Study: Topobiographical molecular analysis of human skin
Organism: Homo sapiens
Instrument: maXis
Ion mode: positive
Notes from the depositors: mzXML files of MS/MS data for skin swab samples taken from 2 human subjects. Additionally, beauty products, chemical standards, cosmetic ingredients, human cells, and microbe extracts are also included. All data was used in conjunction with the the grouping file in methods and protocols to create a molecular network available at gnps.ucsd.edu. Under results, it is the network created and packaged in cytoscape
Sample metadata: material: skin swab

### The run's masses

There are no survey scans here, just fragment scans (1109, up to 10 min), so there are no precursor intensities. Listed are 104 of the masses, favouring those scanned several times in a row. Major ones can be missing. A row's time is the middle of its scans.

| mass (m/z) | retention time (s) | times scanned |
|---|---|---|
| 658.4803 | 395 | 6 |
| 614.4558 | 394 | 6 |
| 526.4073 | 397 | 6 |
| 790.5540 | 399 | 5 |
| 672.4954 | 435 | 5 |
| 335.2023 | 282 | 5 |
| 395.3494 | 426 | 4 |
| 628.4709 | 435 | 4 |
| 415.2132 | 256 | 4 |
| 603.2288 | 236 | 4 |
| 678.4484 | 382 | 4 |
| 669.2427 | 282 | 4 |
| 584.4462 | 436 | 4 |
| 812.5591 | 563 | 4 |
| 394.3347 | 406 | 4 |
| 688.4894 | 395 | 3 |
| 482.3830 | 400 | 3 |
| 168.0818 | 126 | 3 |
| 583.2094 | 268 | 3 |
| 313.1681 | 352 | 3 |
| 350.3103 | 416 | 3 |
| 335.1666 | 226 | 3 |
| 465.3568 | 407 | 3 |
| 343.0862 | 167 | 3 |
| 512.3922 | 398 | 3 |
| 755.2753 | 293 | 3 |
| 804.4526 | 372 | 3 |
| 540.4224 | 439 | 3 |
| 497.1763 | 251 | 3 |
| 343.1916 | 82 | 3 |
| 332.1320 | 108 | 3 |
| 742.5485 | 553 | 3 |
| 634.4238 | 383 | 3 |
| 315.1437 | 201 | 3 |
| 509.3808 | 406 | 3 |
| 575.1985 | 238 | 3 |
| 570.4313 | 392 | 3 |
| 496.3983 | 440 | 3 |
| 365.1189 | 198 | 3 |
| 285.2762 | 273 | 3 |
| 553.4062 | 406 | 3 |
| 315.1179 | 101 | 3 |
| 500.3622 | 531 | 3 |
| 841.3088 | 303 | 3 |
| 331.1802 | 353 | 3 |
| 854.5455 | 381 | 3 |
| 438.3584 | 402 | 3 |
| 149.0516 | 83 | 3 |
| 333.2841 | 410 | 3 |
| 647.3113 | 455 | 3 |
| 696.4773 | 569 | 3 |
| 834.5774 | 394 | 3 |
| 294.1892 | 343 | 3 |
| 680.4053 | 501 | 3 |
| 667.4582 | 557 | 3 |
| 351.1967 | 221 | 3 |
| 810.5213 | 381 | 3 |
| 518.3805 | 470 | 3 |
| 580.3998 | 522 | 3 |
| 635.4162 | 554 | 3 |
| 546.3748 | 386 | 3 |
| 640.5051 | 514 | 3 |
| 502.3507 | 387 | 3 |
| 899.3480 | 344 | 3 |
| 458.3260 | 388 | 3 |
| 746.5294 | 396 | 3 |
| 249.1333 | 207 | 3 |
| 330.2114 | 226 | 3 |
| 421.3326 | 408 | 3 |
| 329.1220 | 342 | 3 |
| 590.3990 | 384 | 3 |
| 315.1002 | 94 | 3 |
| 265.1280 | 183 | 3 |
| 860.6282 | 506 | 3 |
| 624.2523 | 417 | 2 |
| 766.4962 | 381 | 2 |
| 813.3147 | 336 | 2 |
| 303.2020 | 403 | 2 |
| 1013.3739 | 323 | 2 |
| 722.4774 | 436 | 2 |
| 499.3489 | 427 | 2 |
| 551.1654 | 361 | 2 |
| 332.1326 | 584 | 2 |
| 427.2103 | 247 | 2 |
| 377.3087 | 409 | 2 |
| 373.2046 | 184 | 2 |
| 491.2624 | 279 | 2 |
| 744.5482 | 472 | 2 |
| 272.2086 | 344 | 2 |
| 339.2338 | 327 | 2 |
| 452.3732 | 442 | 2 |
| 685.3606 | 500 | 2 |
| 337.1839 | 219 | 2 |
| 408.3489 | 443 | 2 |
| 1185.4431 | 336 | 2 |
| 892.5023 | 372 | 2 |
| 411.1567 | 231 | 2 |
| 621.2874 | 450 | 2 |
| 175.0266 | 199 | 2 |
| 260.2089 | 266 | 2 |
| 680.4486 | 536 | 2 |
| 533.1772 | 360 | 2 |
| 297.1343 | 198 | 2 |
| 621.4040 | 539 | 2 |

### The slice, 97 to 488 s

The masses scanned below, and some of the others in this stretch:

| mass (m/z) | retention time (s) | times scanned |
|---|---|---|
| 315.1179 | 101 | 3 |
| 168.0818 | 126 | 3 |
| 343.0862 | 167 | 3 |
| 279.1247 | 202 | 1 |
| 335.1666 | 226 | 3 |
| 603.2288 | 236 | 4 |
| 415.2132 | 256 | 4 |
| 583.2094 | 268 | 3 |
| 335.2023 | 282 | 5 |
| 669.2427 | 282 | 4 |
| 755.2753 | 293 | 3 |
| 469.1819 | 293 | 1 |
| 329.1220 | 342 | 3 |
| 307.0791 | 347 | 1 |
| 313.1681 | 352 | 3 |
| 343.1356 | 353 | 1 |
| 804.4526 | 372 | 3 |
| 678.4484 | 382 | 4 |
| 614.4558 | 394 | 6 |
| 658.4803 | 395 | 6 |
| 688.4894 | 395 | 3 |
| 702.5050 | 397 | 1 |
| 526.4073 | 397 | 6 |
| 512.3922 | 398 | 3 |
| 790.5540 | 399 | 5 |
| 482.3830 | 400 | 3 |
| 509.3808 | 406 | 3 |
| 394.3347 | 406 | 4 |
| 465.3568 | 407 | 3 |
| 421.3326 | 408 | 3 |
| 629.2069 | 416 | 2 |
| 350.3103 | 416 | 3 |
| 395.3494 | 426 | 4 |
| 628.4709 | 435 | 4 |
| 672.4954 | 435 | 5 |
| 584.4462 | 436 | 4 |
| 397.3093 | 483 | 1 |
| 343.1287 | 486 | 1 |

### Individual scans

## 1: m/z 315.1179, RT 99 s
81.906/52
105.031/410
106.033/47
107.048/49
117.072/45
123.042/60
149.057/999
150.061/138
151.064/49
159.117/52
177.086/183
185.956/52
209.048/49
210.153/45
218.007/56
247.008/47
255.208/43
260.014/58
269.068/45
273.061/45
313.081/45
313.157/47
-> Likely Diethylene glycol dibenzoate, O=C(OCCOCCOC(=O)c1ccccc1)c1ccccc1 (C18H18O5, [M+H]+). Likely class: Benzene and substituted derivatives.
Possible structures for C18H18O5 [M+H]+ (probability):
  84% Diethylene glycol dibenzoate, O=C(OCCOCCOC(=O)c1ccccc1)c1ccccc1
  16% other

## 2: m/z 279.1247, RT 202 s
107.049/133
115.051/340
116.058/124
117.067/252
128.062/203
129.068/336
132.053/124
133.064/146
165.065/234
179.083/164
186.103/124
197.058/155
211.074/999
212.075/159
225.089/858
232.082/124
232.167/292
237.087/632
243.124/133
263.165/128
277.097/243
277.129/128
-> Best ion formula, uncertain: C15H19O5+.

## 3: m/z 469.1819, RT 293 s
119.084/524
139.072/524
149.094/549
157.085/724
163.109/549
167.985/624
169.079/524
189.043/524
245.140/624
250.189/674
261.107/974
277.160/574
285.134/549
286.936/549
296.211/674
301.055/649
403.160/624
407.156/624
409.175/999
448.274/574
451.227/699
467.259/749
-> Best ion formula, uncertain: C25H29N2O5S+. This scan alone may not settle the call.

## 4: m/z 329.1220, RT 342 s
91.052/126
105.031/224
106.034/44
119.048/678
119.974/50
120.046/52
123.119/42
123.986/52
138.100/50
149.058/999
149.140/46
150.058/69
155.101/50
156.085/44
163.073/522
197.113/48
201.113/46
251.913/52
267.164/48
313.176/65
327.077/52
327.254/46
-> Peaks explained: 119.048 C8H7O+, 91.052 C7H7+. Best ion formula, uncertain: C16H17N4O4+.

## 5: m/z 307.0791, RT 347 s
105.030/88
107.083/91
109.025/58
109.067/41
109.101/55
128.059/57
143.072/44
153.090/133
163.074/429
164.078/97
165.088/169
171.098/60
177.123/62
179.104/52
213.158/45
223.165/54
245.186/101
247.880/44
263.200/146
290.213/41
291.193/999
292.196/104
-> Best ion formula, uncertain: C13H16NaO7+. This spectrum alone may not be enough to confirm it.

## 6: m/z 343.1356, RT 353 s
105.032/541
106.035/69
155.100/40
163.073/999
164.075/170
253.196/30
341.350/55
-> Precursor loses C6H12O6 to 163.073. Peaks explained: 163.073 C10H11O2+, 105.032 C7H5O+. Best ion formula, uncertain: C16H23O8+.
Possible structures for C16H22O8 [M+H]+ (probability):
  10% O=C(OCCCOC1OC(CO)C(O)C(O)C1O)c1ccccc1 (in silico)
  90% other

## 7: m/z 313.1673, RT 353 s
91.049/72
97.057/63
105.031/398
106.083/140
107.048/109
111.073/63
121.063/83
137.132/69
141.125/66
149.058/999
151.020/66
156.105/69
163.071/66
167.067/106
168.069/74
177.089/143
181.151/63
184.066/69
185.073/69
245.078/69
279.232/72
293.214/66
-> Best ion formula, uncertain: C17H21N4O2+. This scan alone may not settle the call.
Possible structures for C17H20N4O2 [M+H]+ (probability):
  20% c1cnc(N2CCN(Cc3ccc4c(c3)OCCO4)CC2)nc1
  80% other

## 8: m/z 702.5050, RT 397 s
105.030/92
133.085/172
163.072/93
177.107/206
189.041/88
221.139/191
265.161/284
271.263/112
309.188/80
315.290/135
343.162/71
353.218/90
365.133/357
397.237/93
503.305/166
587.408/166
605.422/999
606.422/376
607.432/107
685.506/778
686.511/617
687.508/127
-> Best ion formula, uncertain: C38H73NO8P+. This spectrum alone may not be enough to confirm it.

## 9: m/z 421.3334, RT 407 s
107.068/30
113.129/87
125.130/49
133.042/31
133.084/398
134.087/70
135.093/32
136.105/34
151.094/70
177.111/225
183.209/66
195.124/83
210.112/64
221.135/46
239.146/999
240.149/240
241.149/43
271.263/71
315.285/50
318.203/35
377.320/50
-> Best ion formula, uncertain: C26H45O4+. This scan alone may not settle the call. Some main peaks are unassigned, so the spectrum may be mixed.

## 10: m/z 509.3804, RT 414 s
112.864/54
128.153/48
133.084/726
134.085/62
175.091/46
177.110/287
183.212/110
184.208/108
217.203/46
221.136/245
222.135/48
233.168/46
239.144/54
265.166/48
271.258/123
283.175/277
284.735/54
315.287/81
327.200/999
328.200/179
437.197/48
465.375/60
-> Best ion formula, uncertain: C30H53O6+. This scan alone may not settle the call. Some main peaks are unassigned, so the spectrum may be mixed.

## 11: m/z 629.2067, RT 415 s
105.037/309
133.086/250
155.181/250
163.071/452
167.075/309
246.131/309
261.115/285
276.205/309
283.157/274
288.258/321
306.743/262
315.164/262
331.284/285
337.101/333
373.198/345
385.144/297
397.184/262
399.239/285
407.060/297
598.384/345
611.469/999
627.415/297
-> Best ion formula, uncertain: C26H38NaO16+. Another ion of the same compound would help confirm this.

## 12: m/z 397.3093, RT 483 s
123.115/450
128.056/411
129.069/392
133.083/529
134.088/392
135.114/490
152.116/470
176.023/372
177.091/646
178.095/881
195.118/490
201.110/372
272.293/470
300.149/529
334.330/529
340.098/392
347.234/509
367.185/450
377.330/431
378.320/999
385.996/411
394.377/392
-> Peaks explained: 177.091 C11H13O2+, 135.114 C10H15+, 123.115 C9H15+. Best ion formula, uncertain: C27H41O2+.

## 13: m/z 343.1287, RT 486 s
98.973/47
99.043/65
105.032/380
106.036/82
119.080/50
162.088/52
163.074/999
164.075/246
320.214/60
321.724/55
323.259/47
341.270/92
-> Best ion formula, uncertain: C13H24N2NaO5S+. This spectrum alone may not be enough to confirm it.

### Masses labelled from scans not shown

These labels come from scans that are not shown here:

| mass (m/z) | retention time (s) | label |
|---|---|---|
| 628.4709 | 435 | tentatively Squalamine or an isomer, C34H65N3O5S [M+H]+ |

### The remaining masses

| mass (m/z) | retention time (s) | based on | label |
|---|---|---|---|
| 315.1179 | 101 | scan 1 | likely Diethylene glycol dibenzoate, C18H18O5 [M+H]+, usually a lab contaminant |
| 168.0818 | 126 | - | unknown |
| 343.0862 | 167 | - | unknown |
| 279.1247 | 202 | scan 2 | tentatively C15H19O5+ |
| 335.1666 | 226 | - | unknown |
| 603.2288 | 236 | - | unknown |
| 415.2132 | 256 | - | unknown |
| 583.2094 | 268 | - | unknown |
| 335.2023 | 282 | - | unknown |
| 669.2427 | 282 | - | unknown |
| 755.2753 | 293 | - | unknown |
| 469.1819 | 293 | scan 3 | tentatively C25H29N2O5S+ |
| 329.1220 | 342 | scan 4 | tentatively C16H17N4O4+ |
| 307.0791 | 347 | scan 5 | tentatively C13H16NaO7+ |
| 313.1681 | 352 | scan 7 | tentatively C17H21N4O2+ |
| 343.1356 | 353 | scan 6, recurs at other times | tentatively C16H23O8+ (perhaps background, or a peak's tail) |
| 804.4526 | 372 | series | probably a PEG-type polymer or detergent, one of a series with steps of C2H4O |
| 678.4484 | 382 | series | probably a PEG-type polymer or detergent, one of a series with steps of C2H4O |
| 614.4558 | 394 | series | probably a PEG-type polymer or detergent, one of a series with steps of C2H4O |
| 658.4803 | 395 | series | probably a PEG-type polymer or detergent, one of a series with steps of C2H4O |
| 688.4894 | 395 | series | probably a PEG-type polymer or detergent, one of a series with steps of C2H4O |
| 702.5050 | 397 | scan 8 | tentatively C38H73NO8P+, in a PEG-type series, so probably a contaminant |
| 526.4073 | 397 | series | probably a PEG-type polymer or detergent, one of a series with steps of C2H4O |
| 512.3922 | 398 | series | probably a PEG-type polymer or detergent, one of a series with steps of C2H4O |
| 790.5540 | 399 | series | probably a PEG-type polymer or detergent, one of a series with steps of C2H4O |
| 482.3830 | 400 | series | probably a PEG-type polymer or detergent, one of a series with steps of C2H4O |
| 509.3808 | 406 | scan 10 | tentatively C30H53O6+ (the spectrum may be mixed), in a PEG-type series, so probably a contaminant |
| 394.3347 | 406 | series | probably a PEG-type polymer or detergent, one of a series with steps of C2H4O |
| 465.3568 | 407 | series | probably a PEG-type polymer or detergent, one of a series with steps of C2H4O |
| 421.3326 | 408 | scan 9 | tentatively C26H45O4+ (the spectrum may be mixed), in a PEG-type series, so probably a contaminant |
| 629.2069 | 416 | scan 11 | tentatively C26H38NaO16+ |
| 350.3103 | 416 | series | probably a PEG-type polymer or detergent, one of a series with steps of C2H4O |
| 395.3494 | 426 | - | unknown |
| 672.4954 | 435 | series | probably a PEG-type polymer or detergent, one of a series with steps of C2H4O |
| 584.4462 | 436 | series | probably a PEG-type polymer or detergent, one of a series with steps of C2H4O |
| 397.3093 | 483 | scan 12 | tentatively C27H41O2+ |
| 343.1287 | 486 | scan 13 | tentatively C13H24N2NaO5S+ |